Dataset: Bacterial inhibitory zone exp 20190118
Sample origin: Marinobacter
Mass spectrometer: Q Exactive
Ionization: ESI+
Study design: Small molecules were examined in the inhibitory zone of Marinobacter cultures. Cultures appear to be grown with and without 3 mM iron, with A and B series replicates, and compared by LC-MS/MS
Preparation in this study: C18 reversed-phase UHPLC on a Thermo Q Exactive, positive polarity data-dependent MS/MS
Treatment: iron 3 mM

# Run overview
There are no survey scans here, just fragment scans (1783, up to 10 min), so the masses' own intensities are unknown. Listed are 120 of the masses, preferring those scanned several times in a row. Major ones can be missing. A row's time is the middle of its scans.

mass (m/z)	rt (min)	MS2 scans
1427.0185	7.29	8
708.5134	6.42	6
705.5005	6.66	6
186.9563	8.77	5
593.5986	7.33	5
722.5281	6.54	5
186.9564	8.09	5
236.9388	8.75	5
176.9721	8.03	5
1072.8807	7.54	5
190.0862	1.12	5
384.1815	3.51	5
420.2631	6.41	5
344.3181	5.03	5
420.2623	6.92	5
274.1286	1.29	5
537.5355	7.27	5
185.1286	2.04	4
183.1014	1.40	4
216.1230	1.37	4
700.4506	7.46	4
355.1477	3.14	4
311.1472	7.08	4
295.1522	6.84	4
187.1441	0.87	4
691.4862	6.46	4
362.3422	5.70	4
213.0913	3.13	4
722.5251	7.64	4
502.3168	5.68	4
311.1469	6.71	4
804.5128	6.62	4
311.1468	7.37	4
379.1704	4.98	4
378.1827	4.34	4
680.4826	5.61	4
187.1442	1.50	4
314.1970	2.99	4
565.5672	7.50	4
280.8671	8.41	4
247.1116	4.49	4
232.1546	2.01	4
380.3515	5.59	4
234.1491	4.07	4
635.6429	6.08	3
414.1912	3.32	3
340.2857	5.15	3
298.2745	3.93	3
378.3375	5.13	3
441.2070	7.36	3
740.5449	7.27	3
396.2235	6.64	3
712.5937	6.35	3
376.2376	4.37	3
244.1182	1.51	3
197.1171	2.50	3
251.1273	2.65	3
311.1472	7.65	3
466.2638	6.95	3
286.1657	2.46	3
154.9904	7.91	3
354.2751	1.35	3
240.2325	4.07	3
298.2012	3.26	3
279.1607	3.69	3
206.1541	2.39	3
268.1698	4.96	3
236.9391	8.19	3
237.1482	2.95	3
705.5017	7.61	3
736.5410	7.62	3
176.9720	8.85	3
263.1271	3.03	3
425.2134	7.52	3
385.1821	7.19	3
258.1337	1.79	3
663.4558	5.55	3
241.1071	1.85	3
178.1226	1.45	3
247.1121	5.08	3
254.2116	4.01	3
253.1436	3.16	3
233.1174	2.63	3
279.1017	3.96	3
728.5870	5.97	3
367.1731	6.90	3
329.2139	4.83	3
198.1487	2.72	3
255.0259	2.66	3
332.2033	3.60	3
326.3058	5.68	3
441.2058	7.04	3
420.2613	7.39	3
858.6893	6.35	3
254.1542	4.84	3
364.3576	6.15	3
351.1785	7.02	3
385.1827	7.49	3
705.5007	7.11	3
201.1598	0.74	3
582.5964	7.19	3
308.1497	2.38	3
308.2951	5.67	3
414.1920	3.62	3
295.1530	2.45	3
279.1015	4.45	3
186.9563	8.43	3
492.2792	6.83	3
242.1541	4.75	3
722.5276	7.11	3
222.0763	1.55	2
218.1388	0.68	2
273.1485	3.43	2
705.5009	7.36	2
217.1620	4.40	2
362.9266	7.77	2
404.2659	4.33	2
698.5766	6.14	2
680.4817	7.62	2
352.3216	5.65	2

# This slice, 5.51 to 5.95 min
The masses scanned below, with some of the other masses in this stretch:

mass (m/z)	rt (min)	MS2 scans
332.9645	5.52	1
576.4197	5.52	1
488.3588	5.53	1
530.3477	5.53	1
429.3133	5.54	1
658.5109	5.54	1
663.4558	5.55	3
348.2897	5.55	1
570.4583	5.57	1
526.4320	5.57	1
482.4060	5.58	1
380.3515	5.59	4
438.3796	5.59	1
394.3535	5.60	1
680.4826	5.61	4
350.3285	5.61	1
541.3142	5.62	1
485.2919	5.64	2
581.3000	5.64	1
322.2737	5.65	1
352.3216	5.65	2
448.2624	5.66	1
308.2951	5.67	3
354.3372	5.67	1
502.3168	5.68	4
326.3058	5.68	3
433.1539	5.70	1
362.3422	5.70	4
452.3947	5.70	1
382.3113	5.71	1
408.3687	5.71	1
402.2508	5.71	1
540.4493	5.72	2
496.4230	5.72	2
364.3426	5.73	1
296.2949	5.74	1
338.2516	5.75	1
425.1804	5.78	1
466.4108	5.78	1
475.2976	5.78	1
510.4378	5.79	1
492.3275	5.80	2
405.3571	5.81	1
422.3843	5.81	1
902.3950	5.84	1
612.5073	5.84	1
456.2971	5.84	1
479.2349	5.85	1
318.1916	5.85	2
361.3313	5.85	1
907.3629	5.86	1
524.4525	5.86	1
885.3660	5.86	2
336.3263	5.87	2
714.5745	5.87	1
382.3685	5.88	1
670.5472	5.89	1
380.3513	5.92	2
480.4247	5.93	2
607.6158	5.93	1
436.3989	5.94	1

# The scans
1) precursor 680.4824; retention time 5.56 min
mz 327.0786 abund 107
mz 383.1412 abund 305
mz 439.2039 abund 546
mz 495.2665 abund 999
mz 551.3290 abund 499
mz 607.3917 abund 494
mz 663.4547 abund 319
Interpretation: [M+NH4]+ of C42H63O4P: Tris(2,4-di-tert-butylphenyl)phosphate, CC(C)(C)c1ccc(OP(=O)(Oc2ccc(C(C)(C)C)cc2C(C)(C)C)Oc2ccc(C(C)(C)C)cc2C(C)(C)C)c(C(C)(C)C)c1, or an isomer much like it. (p = 0.92).
Peak formulas, by exact mass:
663.4547 C42H64O4P+ (loss of NH3)
607.3917 C38H56O4P+ (loss of C4H11N)
551.3290 C34H48O4P+
495.2665 C30H40O4P+
439.2039 C26H32O4P+
383.1412 C22H24O4P+
Candidates for C42H63O4P [M+NH4]+, with the chance of each:
Tris(2,4-di-tert-butylphenyl)phosphate, CC(C)(C)c1ccc(OP(=O)(Oc2ccc(C(C)(C)C)cc2C(C)(C)C)Oc2ccc(C(C)(C)C)cc2C(C)(C)C)c(C(C)(C)C)c1 (0.50)
something else (0.50)

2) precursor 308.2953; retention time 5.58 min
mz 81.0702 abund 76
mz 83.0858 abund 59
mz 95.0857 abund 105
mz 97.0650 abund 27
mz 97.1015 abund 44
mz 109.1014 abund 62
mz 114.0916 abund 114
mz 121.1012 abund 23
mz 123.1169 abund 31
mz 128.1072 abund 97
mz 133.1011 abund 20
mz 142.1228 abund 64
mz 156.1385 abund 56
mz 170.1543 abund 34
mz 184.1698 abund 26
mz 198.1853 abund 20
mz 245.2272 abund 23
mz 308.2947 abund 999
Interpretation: The ion is C20H38NO+. (p = 0.99). Class: Fatty Acyls.
Peak formulas, by exact mass:
308.2947 C20H38NO+ (precursor)
245.2272 C18H29+
198.1853 C12H24NO+
184.1698 C11H22NO+
170.1543 C10H20NO+
156.1385 C9H18NO+
142.1228 C8H16NO+
133.1011 C10H13+
128.1072 C7H14NO+
123.1169 C9H15+
121.1012 C9H13+
114.0916 C6H12NO+
109.1014 C8H13+
97.1015 C7H13+
97.0650 C6H9O+
95.0857 C7H11+
83.0858 C6H11+
81.0702 C6H9+

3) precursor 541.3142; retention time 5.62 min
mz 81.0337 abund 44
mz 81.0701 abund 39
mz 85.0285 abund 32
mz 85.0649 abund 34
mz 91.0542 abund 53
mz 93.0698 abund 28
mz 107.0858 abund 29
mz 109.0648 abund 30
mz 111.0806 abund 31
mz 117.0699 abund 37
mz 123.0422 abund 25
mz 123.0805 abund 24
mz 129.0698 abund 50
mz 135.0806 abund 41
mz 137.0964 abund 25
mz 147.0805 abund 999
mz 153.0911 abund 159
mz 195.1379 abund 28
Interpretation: Ion formula probably C32H45O7+. (p = 0.82).
Peak formulas, by exact mass:
153.0911 C9H13O2+
147.0805 C10H11O+
135.0806 C9H11O+
129.0698 C10H9+
91.0542 C7H7+
81.0337 C5H5O+
Candidates for C32H44O7 [M+H]+, with the chance of each:
Ciclesonide, CC(C)C(=O)OCC(=O)C12OC(C3CCCCC3)OC1CC1C3CCC4=CC(=O)C=CC4(C)C3C(O)CC12C (0.11)
something else (0.89)

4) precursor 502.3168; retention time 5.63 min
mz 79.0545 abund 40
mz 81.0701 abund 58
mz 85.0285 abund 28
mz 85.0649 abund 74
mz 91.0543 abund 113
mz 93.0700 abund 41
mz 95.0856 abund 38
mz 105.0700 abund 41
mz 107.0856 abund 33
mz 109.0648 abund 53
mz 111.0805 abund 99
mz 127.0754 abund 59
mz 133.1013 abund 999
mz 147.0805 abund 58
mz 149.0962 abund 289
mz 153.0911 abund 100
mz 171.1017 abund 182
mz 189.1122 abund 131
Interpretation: C29H40O6, [M+NH4]+: CCCc1ccc(C2OC(C(O)CO)C3OC(c4ccc(CCC)cc4)OC(CCC)C3O2)cc1 or an isomer (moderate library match).
Peak formulas, by exact mass:
189.1122 C9H17O4+
171.1017 C9H15O3+
153.0911 C9H13O2+
149.0962 C10H13O+
147.0805 C10H11O+
133.1013 C10H13+
109.0648 C7H9O+
105.0700 C8H9+
91.0543 C7H7+
85.0649 C5H9O+
79.0545 C6H7+

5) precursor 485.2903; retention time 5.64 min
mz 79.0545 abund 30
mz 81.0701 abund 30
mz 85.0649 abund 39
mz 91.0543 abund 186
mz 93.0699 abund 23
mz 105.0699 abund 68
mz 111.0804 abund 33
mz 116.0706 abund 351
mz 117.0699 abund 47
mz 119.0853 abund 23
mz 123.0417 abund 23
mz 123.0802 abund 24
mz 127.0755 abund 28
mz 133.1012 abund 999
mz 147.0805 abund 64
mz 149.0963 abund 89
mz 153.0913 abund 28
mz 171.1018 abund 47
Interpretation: Appears at about the same time as scan 4, and the two masses fit one molecule, C29H40O6, as [M+NH4]+ there and [M+H]+ here. Likely CCCc1ccc(C2OC(C(O)CO)C3OC(c4ccc(CCC)cc4)OC(CCC)C3O2)cc1 or a close isomer (C29H40O6, [M+H]+). (p = 0.81). Class: Benzene and substituted derivatives.
Peak formulas, by exact mass:
171.1018 C9H15O3+
149.0963 C10H13O+
147.0805 C10H11O+
133.1012 C10H13+
117.0699 C9H9+
105.0699 C8H9+
91.0543 C7H7+
Candidates for C29H40O6 [M+H]+, with the chance of each:
CCCc1ccc(C2OC(C(O)CO)C3OC(c4ccc(CCC)cc4)OC(CCC)C3O2)cc1 (0.18)
something else (0.82)

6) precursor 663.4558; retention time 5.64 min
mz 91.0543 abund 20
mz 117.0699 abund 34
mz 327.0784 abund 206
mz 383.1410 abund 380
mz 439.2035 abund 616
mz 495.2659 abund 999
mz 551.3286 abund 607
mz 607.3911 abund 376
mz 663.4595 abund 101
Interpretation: Appears at about the same time as scan 1, and the two masses fit one molecule, C42H63O4P, as [M+NH4]+ there and [M+H]+ here. Level 2: Tris(2,4-di-tert-butylphenyl)phosphate | C42H63O4P | [M+H]+ | CC(C)(C)c1cc(C(C)(C)C)ccc1OP(=O)(Oc1ccc(C(C)(C)C)cc1C(C)(C)C)Oc1ccc(C(C)(C)C)cc1C(C)(C)C.
Peak formulas, by exact mass:
663.4595 C42H64O4P+ (precursor)
607.3911 C38H56O4P+ (loss of C4H8)
551.3286 C34H48O4P+
495.2659 C30H40O4P+
439.2035 C26H32O4P+
383.1410 C22H24O4P+

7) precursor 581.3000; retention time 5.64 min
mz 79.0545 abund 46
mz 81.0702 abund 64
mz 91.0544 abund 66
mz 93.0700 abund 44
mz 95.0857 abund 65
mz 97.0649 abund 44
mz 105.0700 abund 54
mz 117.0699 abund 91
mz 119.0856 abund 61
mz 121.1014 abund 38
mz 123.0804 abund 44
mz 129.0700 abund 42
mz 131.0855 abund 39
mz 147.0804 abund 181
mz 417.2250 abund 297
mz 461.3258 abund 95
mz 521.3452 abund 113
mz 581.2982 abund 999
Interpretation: Small ions: 131.0855 C10H11+, 129.0700 C10H9+, 121.1014 C9H13+, 119.0856 C9H11+, 117.0699 C9H9+, 105.0700 C8H9+, 95.0857 C7H11+, 93.0700 C7H9+, 91.0544 C7H7+, 81.0702 C6H9+, 79.0545 C6H7+. Often a marker: 91.0544 (benzyl or tropylium); isomers are possible.

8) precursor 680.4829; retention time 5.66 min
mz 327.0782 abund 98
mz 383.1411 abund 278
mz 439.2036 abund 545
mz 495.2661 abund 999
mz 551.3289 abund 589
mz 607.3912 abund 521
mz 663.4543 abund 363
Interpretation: [M+NH4]+ of C42H63O4P: Tris(2,4-di-tert-butylphenyl)phosphate, CC(C)(C)c1ccc(OP(=O)(Oc2ccc(C(C)(C)C)cc2C(C)(C)C)Oc2ccc(C(C)(C)C)cc2C(C)(C)C)c(C(C)(C)C)c1, or an isomer much like it. (p = 0.92). Class: Organic phosphoric acids and derivatives.
Peak formulas, by exact mass:
663.4543 C42H64O4P+ (loss of NH3)
607.3912 C38H56O4P+ (loss of C4H11N)
551.3289 C34H48O4P+
495.2661 C30H40O4P+
439.2036 C26H32O4P+
383.1411 C22H24O4P+
Candidates for C42H63O4P [M+NH4]+, with the chance of each:
Tris(2,4-di-tert-butylphenyl)phosphate, CC(C)(C)c1ccc(OP(=O)(Oc2ccc(C(C)(C)C)cc2C(C)(C)C)Oc2ccc(C(C)(C)C)cc2C(C)(C)C)c(C(C)(C)C)c1 (0.50)
something else (0.50)

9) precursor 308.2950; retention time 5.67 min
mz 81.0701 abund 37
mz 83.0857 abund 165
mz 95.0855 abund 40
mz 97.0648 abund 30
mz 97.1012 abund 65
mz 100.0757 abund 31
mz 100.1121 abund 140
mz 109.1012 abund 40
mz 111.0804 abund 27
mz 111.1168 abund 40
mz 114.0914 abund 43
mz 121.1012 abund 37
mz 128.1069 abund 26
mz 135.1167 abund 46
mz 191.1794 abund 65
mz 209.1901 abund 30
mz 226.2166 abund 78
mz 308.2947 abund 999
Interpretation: The ion is C20H38NO+. (p = 1.00).
Peak formulas, by exact mass:
308.2947 C20H38NO+ (precursor)
226.2166 C14H28NO+ (loss of C6H10)
209.1901 C14H25O+ (loss of C6H13N)
191.1794 C14H23+
135.1167 C10H15+
128.1069 C7H14NO+
121.1012 C9H13+
114.0914 C6H12NO+
111.1168 C8H15+
111.0804 C7H11O+
109.1012 C8H13+
100.1121 C6H14N+
100.0757 C5H10NO+
97.1012 C7H13+
97.0648 C6H9O+
95.0855 C7H11+
83.0857 C6H11+
81.0701 C6H9+

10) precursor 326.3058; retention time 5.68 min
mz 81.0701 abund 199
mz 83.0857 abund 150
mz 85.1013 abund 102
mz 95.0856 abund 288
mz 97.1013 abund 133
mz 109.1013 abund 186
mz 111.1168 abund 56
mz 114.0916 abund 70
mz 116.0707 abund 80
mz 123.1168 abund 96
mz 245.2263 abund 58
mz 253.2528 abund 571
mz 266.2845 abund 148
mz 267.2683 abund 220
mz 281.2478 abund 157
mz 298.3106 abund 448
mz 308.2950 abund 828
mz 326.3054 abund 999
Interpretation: Ion C20H40NO2+, likely [M+H]+ of C20H39NO2; structure open. (p = 0.86).
Peak formulas, by exact mass:
326.3054 C20H40NO2+ (precursor)
308.2950 C20H38NO+ (loss of H2O)
298.3106 C19H40NO+ (loss of CO)
281.2478 C18H33O2+ (loss of C2H7N)
267.2683 C18H35O+ (loss of C2H5NO)
266.2845 C18H36N+ (loss of C2H4O2)
253.2528 C17H33O+ (loss of C3H7NO)
245.2263 C18H29+
123.1168 C9H15+
116.0707 C5H10NO2+
114.0916 C6H12NO+
111.1168 C8H15+
109.1013 C8H13+
97.1013 C7H13+
95.0856 C7H11+
85.1013 C6H13+
83.0857 C6H11+
81.0701 C6H9+

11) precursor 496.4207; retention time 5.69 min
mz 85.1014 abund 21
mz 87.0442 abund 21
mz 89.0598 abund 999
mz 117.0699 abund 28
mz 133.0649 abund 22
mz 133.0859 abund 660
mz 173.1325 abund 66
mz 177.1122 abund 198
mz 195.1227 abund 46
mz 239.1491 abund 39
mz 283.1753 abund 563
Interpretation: Ion C26H58NO7+, likely [M+NH4]+ of C26H54O7; structure open. (p = 0.92). Class: Organooxygen compounds.
Peak formulas, by exact mass:
283.1753 C12H27O7+
195.1227 C8H19O5+
173.1325 C13H17+

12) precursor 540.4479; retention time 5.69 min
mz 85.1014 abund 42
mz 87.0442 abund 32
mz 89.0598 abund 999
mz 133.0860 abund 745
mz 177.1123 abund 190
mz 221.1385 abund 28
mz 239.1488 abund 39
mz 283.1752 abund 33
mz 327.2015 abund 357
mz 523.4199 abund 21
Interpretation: Tentatively CCCCCCCCCCCCCCOCCOCCOCCOCCOCCOCCOCCO or a related isomer (C28H58O8, [M+NH4]+). (p = 0.60). Class: Organooxygen compounds.
Peak formulas, by exact mass:
327.2015 C14H31O8+
85.1014 C6H13+

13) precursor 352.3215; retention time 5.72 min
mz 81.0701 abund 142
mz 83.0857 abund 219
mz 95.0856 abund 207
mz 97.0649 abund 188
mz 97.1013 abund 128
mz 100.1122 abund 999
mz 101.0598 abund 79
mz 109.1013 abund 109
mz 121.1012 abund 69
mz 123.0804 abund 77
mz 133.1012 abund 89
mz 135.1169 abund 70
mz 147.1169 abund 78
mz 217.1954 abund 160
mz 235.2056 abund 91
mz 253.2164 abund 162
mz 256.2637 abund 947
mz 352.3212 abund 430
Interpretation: Ion C22H42NO2+, likely [M+H]+ of C22H41NO2; structure open. (p = 0.85).
Peak formulas, by exact mass:
352.3212 C22H42NO2+ (precursor)
256.2637 C16H34NO+ (loss of C6H8O)
253.2164 C16H29O2+ (loss of C6H13N)
235.2056 C16H27O+
147.1169 C11H15+
135.1169 C10H15+
133.1012 C10H13+
121.1012 C9H13+
109.1013 C8H13+
101.0598 C5H9O2+
100.1122 C6H14N+
97.1013 C7H13+
97.0649 C6H9O+
95.0856 C7H11+
83.0857 C6H11+
81.0701 C6H9+

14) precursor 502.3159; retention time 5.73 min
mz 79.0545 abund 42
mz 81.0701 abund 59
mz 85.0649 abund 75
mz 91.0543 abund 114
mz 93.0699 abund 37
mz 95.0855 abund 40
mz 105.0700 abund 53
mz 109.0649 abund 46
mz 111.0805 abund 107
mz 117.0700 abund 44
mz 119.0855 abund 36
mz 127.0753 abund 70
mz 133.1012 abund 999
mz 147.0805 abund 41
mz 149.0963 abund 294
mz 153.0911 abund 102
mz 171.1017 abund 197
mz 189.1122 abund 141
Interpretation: Elutes with scan 5, and the two masses fit one molecule, C29H40O6, as [M+H]+ there and [M+NH4]+ here. [M+NH4]+ of C29H40O6; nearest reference CCCc1ccc(C2OC(C(O)CO)C3OC(c4ccc(CCC)cc4)OC(CCC)C3O2)cc1, or a close isomer. Belongs to Benzene and substituted derivatives.
Peak formulas, by exact mass:
189.1122 C9H17O4+
171.1017 C9H15O3+
153.0911 C9H13O2+
149.0963 C10H13O+
147.0805 C10H11O+
133.1012 C10H13+
109.0649 C7H9O+
105.0700 C8H9+
91.0543 C7H7+
85.0649 C5H9O+
79.0545 C6H7+

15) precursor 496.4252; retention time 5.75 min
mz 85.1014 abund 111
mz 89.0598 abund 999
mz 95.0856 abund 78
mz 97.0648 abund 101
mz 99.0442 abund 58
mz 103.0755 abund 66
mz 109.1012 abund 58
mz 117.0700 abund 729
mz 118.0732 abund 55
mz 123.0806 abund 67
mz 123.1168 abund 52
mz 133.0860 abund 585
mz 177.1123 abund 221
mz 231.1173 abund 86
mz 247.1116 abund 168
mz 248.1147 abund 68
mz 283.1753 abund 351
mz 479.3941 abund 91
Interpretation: Ion C26H58NO7+, likely [M+NH4]+ of C26H54O7; structure open. A better scan would help confirm this. (p = 0.84).
Peak formulas, by exact mass:
479.3941 C26H55O7+ (loss of NH3)
283.1753 C12H27O7+
123.1168 C9H15+
117.0700 C9H9+
109.1012 C8H13+
103.0755 C5H11O2+
99.0442 C5H7O2+
97.0648 C6H9O+
95.0856 C7H11+
85.1014 C6H13+
Candidates for C26H54O7 [M+NH4]+, with the chance of each:
3,6,9,12,15,18-Hexaoxadotriacontan-1-ol, CCCCCCCCCCCCCCOCCOCCOCCOCCOCCOCCO (0.28)
CCCCCCCCCCCCC(C)OCCOCCOCCOCCOCCOCCO (in silico) (0.05)
something else (0.67)

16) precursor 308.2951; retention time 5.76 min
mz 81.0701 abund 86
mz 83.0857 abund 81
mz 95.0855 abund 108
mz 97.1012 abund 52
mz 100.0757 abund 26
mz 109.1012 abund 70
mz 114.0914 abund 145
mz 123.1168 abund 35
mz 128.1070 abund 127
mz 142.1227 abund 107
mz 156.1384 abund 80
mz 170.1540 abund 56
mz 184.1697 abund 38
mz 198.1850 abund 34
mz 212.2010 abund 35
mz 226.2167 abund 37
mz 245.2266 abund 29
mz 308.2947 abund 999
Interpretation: Comes out with scan 10, and the two masses fit one molecule, C20H39NO2, as [M+H]+ there and [M+H-H2O]+ here. That would make the ion C20H38NO+.
Peak formulas, by exact mass:
308.2947 C20H38NO+ (precursor)
245.2266 C18H29+
226.2167 C14H28NO+ (loss of C6H10)
212.2010 C13H26NO+ (loss of C7H12)
198.1850 C12H24NO+
184.1697 C11H22NO+
170.1540 C10H20NO+
156.1384 C9H18NO+
142.1227 C8H16NO+
128.1070 C7H14NO+
123.1168 C9H15+
114.0914 C6H12NO+
109.1012 C8H13+
100.0757 C5H10NO+
97.1012 C7H13+
95.0855 C7H11+
83.0857 C6H11+
81.0701 C6H9+

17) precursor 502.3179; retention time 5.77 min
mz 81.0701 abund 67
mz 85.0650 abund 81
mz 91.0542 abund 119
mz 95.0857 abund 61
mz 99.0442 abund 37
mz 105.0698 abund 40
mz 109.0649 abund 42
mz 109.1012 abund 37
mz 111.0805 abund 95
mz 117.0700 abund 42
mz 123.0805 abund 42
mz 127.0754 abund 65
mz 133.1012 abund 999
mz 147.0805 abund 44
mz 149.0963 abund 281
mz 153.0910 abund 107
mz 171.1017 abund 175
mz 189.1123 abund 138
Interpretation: Elutes with scan 5, and the two masses fit one molecule, C29H40O6, as [M+H]+ there and [M+NH4]+ here. Level 3: C29H40O6 | [M+NH4]+ | C(C)Cc1ccc(C2OC(CCC)C3OC(c4ccc(CCC)cc4)OC(C(O)CO)C3O2)cc1 or isomer.
Peak formulas, by exact mass:
189.1123 C9H17O4+
171.1017 C9H15O3+
153.0910 C9H13O2+
149.0963 C10H13O+
147.0805 C10H11O+
133.1012 C10H13+
109.0649 C7H9O+
105.0698 C8H9+
91.0542 C7H7+
85.0650 C5H9O+

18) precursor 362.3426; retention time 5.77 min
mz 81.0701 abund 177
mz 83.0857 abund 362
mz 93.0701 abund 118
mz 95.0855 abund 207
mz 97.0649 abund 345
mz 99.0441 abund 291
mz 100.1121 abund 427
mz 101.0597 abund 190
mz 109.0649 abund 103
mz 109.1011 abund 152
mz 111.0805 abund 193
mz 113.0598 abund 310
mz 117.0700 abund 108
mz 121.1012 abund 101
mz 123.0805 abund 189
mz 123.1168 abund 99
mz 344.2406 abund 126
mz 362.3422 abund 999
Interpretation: Ion formula probably C24H44NO+. (p = 0.60).
Peak formulas, by exact mass:
362.3422 C24H44NO+ (precursor)
123.1168 C9H15+
121.1012 C9H13+
117.0700 C9H9+
111.0805 C7H11O+
109.1011 C8H13+
109.0649 C7H9O+
100.1121 C6H14N+
97.0649 C6H9O+
95.0855 C7H11+
93.0701 C7H9+
83.0857 C6H11+
81.0701 C6H9+

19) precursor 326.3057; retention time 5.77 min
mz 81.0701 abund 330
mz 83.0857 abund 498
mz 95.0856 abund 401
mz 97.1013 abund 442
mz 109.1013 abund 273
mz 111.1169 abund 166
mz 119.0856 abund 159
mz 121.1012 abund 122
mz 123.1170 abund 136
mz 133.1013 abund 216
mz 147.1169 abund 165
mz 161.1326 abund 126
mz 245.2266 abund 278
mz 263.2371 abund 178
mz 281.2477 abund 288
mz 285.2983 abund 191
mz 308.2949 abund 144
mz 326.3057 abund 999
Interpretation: Ion C20H40NO2+, likely [M+H]+ of C20H39NO2; structure open. (p = 0.87).
Peak formulas, by exact mass:
326.3057 C20H40NO2+ (precursor)
308.2949 C20H38NO+ (loss of H2O)
281.2477 C18H33O2+ (loss of C2H7N)
263.2371 C18H31O+
245.2266 C18H29+
161.1326 C12H17+
147.1169 C11H15+
133.1013 C10H13+
123.1170 C9H15+
121.1012 C9H13+
119.0856 C9H11+
111.1169 C8H15+
109.1013 C8H13+
97.1013 C7H13+
95.0856 C7H11+
83.0857 C6H11+
81.0701 C6H9+

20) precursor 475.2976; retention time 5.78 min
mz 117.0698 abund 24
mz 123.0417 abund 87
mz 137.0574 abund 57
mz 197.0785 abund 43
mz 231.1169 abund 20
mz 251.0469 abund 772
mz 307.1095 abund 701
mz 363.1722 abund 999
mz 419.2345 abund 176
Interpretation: Tentatively bis(2,4-ditert-butylphenyl) hydrogen phosphate, CC(C)(C)c1ccc(OP(=O)(O)Oc2ccc(C(C)(C)C)cc2C(C)(C)C)c(C(C)(C)C)c1 (C28H43O4P, [M+H]+). (p = 0.58). Class: Organic phosphoric acids and derivatives.
Peak formulas, by exact mass:
419.2345 C24H36O4P+ (loss of C4H8)
363.1722 C20H28O4P+
307.1095 C16H20O4P+
251.0469 C12H12O4P+
Candidates for C28H43O4P [M+H]+, with the chance of each:
bis(2,4-ditert-butylphenyl) hydrogen phosphate, CC(C)(C)c1ccc(OP(=O)(O)Oc2ccc(C(C)(C)C)cc2C(C)(C)C)c(C(C)(C)C)c1 (0.58)
something else (0.42)

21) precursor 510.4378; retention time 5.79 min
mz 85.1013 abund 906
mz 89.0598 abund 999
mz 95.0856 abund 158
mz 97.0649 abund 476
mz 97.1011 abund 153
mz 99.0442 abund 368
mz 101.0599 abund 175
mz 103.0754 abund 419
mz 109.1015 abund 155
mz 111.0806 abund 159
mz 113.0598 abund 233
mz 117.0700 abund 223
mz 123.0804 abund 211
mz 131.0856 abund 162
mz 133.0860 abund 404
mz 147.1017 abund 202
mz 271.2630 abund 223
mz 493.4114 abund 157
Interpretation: Ion C27H60NO7+, likely [M+NH4]+ of C27H56O7; structure open. (p = 0.98). Class: Organooxygen compounds.
Peak formulas, by exact mass:
493.4114 C27H57O7+ (loss of NH3)
271.2630 C17H35O2+
147.1017 C7H15O3+
131.0856 C10H11+
117.0700 C9H9+
113.0598 C6H9O2+
111.0806 C7H11O+
109.1015 C8H13+
103.0754 C5H11O2+
101.0599 C5H9O2+
99.0442 C5H7O2+
97.1011 C7H13+
97.0649 C6H9O+
95.0856 C7H11+
85.1013 C6H13+

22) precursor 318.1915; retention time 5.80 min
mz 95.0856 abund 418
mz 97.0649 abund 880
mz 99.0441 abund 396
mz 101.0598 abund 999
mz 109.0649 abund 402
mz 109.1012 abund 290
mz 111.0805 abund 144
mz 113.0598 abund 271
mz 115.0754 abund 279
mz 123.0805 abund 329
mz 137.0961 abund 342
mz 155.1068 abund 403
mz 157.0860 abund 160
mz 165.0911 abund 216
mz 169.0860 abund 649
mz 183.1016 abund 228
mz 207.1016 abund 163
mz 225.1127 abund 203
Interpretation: Ion C15H28NO6+, likely [M+NH4]+ of C15H24O6; structure open. (p = 0.93).
Peak formulas, by exact mass:
225.1127 C12H17O4+
207.1016 C12H15O3+
183.1016 C10H15O3+
169.0860 C9H13O3+
165.0911 C10H13O2+
157.0860 C8H13O3+
155.1068 C9H15O2+
137.0961 C9H13O+
115.0754 C6H11O2+
113.0598 C6H9O2+
111.0805 C7H11O+
109.1012 C8H13+
109.0649 C7H9O+
101.0598 C5H9O2+
99.0441 C5H7O2+
97.0649 C6H9O+
95.0856 C7H11+

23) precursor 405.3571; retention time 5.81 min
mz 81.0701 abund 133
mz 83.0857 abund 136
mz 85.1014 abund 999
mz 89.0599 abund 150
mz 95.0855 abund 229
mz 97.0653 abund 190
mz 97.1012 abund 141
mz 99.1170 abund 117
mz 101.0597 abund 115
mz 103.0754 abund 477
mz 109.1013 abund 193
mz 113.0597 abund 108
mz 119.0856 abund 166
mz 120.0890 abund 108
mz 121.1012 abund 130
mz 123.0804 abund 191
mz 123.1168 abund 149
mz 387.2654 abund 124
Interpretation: The ion is C23H49O5+. This ion alone may not settle the call. (p = 0.93).
Peak formulas, by exact mass:
123.1168 C9H15+
121.1012 C9H13+
119.0856 C9H11+
113.0597 C6H9O2+
109.1013 C8H13+
103.0754 C5H11O2+
101.0597 C5H9O2+
99.1170 C7H15+
97.1012 C7H13+
97.0653 C6H9O+
95.0855 C7H11+
85.1014 C6H13+
83.0857 C6H11+
81.0701 C6H9+

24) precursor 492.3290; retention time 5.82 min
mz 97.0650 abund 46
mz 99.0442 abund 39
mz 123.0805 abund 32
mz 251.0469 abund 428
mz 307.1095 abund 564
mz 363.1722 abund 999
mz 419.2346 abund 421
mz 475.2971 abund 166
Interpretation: Elutes with scan 20, and together they fit one molecule, C28H43O4P, as [M+H]+ there and [M+NH4]+ here. Tentatively bis(2,4-ditert-butylphenyl) hydrogen phosphate, CC(C)(C)c1ccc(OP(=O)(O)Oc2ccc(C(C)(C)C)cc2C(C)(C)C)c(C(C)(C)C)c1 (C28H43O4P, [M+NH4]+). (p = 0.63). Class: Organic phosphoric acids and derivatives.
Peak formulas, by exact mass:
475.2971 C28H44O4P+ (loss of NH3)
419.2346 C24H36O4P+ (loss of C4H11N)
363.1722 C20H28O4P+
307.1095 C16H20O4P+
251.0469 C12H12O4P+
97.0650 C6H9O+
Candidates for C28H43O4P [M+NH4]+, with the chance of each:
bis(2,4-ditert-butylphenyl) hydrogen phosphate, CC(C)(C)c1ccc(OP(=O)(O)Oc2ccc(C(C)(C)C)cc2C(C)(C)C)c(C(C)(C)C)c1 (0.63)
bis(2,6-ditert-butylphenyl) hydrogen phosphate, CC(C)(C)c1cccc(C(C)(C)C)c1OP(=O)(O)Oc1c(C(C)(C)C)cccc1C(C)(C)C (0.04)
bis(3,5-ditert-butylphenyl) hydrogen phosphate, CC(C)(C)c1cc(OP(=O)(O)Oc2cc(C(C)(C)C)cc(C(C)(C)C)c2)cc(C(C)(C)C)c1 (0.03)
something else (0.30)

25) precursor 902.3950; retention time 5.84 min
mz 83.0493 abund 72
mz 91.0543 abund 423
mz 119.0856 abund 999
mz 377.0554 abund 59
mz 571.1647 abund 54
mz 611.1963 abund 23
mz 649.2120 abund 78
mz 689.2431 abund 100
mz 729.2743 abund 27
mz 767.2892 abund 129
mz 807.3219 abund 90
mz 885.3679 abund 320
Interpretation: [M+NH4]+ of C53H58O8P2, probably CC(C)(c1ccccc1)c1ccc(OP2(=O)OCC3(CO2)COP(=O)(Oc2ccc(C(C)(C)c4ccccc4)cc2C(C)(C)c2ccccc2)OC3)c(C(C)(C)c2ccccc2)c1. (p = 0.72).
Peak formulas, by exact mass:
885.3679 C53H59O8P2+ (loss of NH3)
807.3219 C47H53O8P2+ (loss of C6H9N)
767.2892 C44H49O8P2+
689.2431 C38H43O8P2+
119.0856 C9H11+ (piece *C(C)(C)c1ccccc1)
91.0543 C7H7+
83.0493 C5H7O+

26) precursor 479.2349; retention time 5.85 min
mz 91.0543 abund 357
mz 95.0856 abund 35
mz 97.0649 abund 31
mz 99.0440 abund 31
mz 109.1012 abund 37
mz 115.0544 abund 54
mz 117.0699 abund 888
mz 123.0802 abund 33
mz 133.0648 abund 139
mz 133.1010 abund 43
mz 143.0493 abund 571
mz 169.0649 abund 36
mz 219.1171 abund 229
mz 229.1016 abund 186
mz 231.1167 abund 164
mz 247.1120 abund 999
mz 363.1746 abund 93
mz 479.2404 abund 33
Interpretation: Small ions: 117.0699 C9H9+, 115.0544 C9H7+, 91.0543 C7H7+. Often a marker: 91.0543 (benzyl or tropylium); isomers are possible. Tentative formulas, best first: C29H36O4P+, score 0.09.

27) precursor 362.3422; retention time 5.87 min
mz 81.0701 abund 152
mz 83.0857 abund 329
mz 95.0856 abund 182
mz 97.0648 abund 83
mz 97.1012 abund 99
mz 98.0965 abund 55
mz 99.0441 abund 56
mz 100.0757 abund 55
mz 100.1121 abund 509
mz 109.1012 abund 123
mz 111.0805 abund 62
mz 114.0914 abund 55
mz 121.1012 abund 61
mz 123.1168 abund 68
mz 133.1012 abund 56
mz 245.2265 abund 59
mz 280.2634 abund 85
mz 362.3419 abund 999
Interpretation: The ion is C24H44NO+. (p = 1.00).
Peak formulas, by exact mass:
362.3419 C24H44NO+ (precursor)
280.2634 C18H34NO+ (loss of C6H10)
245.2265 C18H29+
133.1012 C10H13+
123.1168 C9H15+
121.1012 C9H13+
114.0914 C6H12NO+
111.0805 C7H11O+
109.1012 C8H13+
100.1121 C6H14N+
100.0757 C5H10NO+
98.0965 C6H12N+
97.1012 C7H13+
97.0648 C6H9O+
95.0856 C7H11+
83.0857 C6H11+
81.0701 C6H9+

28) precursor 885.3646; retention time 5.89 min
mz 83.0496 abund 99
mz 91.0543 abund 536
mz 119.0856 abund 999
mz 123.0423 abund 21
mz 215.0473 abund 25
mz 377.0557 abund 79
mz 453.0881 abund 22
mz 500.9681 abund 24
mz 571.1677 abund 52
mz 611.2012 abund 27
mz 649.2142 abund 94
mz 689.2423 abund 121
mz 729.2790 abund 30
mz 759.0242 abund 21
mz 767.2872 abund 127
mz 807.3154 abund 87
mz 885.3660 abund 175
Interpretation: Elutes with scan 25, and together they fit one molecule, C53H58O8P2, as [M+NH4]+ there and [M+H]+ here. From this scan alone: Small ions: 119.0856 C9H11+, 91.0543 C7H7+. Often a marker: 91.0543 (benzyl or tropylium); isomers are possible.

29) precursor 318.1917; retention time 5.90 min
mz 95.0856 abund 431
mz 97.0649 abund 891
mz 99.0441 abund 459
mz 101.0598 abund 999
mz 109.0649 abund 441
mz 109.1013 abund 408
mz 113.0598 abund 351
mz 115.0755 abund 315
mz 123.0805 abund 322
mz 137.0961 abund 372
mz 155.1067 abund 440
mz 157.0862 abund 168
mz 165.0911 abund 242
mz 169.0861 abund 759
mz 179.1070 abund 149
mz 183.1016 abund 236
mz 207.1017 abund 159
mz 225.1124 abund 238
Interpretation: Ion C15H28NO6+, likely [M+NH4]+ of C15H24O6; structure open. (p = 0.93).
Peak formulas, by exact mass:
225.1124 C12H17O4+
207.1017 C12H15O3+
183.1016 C10H15O3+
169.0861 C9H13O3+
165.0911 C10H13O2+
157.0862 C8H13O3+
155.1067 C9H15O2+
137.0961 C9H13O+
115.0755 C6H11O2+
113.0598 C6H9O2+
109.1013 C8H13+
109.0649 C7H9O+
101.0598 C5H9O2+
99.0441 C5H7O2+
97.0649 C6H9O+
95.0856 C7H11+

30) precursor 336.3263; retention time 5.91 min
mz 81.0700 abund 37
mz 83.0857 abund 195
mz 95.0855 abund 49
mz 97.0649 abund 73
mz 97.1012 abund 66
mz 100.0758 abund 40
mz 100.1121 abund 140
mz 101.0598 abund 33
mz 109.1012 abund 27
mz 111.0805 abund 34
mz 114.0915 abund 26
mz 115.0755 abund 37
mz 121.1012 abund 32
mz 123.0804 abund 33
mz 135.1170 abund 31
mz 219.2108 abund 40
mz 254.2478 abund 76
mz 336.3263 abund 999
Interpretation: Ion C22H42NO+, likely [M+H]+ of C22H41NO; structure open. (p = 0.75).
Peak formulas, by exact mass:
336.3263 C22H42NO+ (precursor)
254.2478 C16H32NO+ (loss of C6H10)
219.2108 C16H27+
135.1170 C10H15+
121.1012 C9H13+
114.0915 C6H12NO+
111.0805 C7H11O+
109.1012 C8H13+
100.1121 C6H14N+
100.0758 C5H10NO+
97.1012 C7H13+
97.0649 C6H9O+
95.0855 C7H11+
83.0857 C6H11+
81.0700 C6H9+

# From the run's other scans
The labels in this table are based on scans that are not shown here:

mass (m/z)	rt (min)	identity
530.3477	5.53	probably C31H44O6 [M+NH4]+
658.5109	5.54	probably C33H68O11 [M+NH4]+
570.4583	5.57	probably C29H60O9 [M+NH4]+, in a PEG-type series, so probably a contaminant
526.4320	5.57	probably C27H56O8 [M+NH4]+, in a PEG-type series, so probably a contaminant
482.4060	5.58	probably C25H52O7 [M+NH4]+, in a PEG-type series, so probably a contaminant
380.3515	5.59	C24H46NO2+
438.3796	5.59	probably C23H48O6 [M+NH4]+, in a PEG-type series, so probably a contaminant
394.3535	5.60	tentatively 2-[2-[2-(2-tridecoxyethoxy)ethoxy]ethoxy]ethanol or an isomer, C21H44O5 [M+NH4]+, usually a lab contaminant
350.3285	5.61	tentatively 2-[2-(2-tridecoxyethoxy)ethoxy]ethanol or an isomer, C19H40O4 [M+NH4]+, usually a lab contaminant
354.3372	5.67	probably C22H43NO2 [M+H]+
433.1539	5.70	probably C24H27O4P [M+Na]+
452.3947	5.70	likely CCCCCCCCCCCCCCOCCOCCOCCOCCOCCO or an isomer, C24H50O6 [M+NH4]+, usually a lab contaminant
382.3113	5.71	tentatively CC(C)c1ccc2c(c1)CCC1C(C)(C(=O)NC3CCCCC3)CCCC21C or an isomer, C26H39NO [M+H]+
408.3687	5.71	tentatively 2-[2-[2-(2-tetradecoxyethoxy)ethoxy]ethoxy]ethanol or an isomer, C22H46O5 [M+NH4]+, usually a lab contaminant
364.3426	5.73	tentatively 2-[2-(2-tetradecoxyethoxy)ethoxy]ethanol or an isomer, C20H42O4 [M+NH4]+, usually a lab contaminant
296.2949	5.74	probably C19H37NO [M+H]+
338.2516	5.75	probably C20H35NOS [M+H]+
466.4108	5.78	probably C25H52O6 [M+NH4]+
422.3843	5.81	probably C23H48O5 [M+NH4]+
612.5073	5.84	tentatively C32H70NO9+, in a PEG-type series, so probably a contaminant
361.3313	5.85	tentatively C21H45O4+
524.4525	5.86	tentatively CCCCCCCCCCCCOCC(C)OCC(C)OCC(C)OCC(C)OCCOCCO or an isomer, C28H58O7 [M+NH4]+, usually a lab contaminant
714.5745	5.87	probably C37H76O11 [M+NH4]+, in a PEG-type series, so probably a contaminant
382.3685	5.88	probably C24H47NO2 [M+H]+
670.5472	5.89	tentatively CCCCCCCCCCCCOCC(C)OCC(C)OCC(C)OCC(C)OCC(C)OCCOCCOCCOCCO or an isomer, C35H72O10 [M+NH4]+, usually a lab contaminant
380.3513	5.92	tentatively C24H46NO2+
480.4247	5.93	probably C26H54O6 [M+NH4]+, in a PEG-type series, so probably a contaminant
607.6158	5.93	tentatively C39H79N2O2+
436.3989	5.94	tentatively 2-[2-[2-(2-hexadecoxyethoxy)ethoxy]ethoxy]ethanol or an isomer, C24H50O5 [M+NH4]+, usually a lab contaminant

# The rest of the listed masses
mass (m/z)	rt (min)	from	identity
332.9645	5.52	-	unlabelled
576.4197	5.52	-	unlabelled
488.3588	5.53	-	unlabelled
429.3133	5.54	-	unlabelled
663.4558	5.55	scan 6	putatively Tris(2,4-di-tert-butylphenyl)phosphate, C42H63O4P [M+H]+, usually a lab contaminant
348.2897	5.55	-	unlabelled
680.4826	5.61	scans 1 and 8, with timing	probably [M+NH4]+ of the molecule that gives 663.4558 (putatively Tris(2,4-di-tert-butylphenyl)phosphate), usually a lab contaminant
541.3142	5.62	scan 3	tentatively C32H45O7+
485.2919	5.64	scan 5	likely CCCc1ccc(C2OC(C(O)CO)C3OC(c4ccc(CCC)cc4)OC(CCC)C3O2)cc1 or an isomer, C29H40O6 [M+H]+
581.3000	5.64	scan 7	unlabelled
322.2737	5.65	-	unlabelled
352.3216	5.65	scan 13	probably C22H41NO2 [M+H]+
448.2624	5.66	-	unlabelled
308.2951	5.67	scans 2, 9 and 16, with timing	probably [M+H-H2O]+ of the molecule that gives 326.3058 (C20H39NO2)
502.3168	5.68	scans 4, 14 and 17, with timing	probably [M+NH4]+ of the molecule that gives 485.2919 (C29H40O6)
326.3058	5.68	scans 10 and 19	probably C20H39NO2 [M+H]+
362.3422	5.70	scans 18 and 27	tentatively C24H44NO+
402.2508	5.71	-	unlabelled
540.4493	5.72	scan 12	tentatively CCCCCCCCCCCCCCOCCOCCOCCOCCOCCOCCOCCO or an isomer, C28H58O8 [M+NH4]+, usually a lab contaminant
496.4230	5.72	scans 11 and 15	probably C26H54O7 [M+NH4]+, in a PEG-type series, so probably a contaminant
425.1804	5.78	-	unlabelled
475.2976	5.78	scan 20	tentatively bis(2,4-ditert-butylphenyl) hydrogen phosphate, C28H43O4P [M+H]+, usually a lab contaminant
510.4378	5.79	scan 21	probably C27H56O7 [M+NH4]+
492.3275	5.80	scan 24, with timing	probably [M+NH4]+ of the molecule that gives 475.2976 (C28H43O4P), usually a lab contaminant
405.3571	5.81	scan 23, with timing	probably [M+H]+ of the molecule that gives 422.3843 (C23H48O5)
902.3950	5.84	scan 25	likely CC(C)(c1ccccc1)c1ccc(OP2(=O)OCC3(CO2)COP(=O)(Oc2ccc(C(C)(C)c4ccccc4)cc2C(C)(C)c2ccccc2)OC3)c(C(C)(C)c2ccccc2)c1, C53H58O8P2 [M+NH4]+, usually a lab contaminant
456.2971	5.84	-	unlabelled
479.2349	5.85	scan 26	unlabelled
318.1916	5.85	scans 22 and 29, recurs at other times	probably C15H24O6 [M+NH4]+ (perhaps background, or a peak's tail)
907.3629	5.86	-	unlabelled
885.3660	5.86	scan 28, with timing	probably [M+H]+ of the molecule that gives 902.3950 (C53H58O8P2), usually a lab contaminant
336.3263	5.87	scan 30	probably C22H41NO [M+H]+

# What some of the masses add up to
- At 5.55 min, 2 masses probably come from one molecule, putatively Tris(2,4-di-tert-butylphenyl)phosphate (C42H63O4P), usually a lab contaminant: 663.4558 [M+H]+ and 680.4826 [M+NH4]+.
- At 5.64 min, 2 masses probably come from one molecule, likely CCCc1ccc(C2OC(C(O)CO)C3OC(c4ccc(CCC)cc4)OC(CCC)C3O2)cc1 or an isomer (C29H40O6): 485.2919 [M+H]+ and 502.3168 [M+NH4]+.
- At 5.68 min, 2 masses probably come from one molecule, C20H39NO2: 326.3058 [M+H]+ and 308.2951 [M+H-H2O]+.
- At 5.78 min, 2 masses probably come from one molecule, tentatively bis(2,4-ditert-butylphenyl) hydrogen phosphate (C28H43O4P), usually a lab contaminant: 475.2976 [M+H]+ and 492.3275 [M+NH4]+.
- At 5.81 min, 2 masses probably come from one molecule, C23H48O5: 422.3843 [M+NH4]+ and 405.3571 [M+H]+.
- At 5.84 min, 2 masses probably come from one molecule, likely CC(C)(c1ccccc1)c1ccc(OP2(=O)OCC3(CO2)COP(=O)(Oc2ccc(C(C)(C)c4ccccc4)cc2C(C)(C)c2ccccc2)OC3)c(C(C)(C)c2ccccc2)c1 (C53H58O8P2), usually a lab contaminant: 902.3950 [M+NH4]+ and 885.3660 [M+H]+.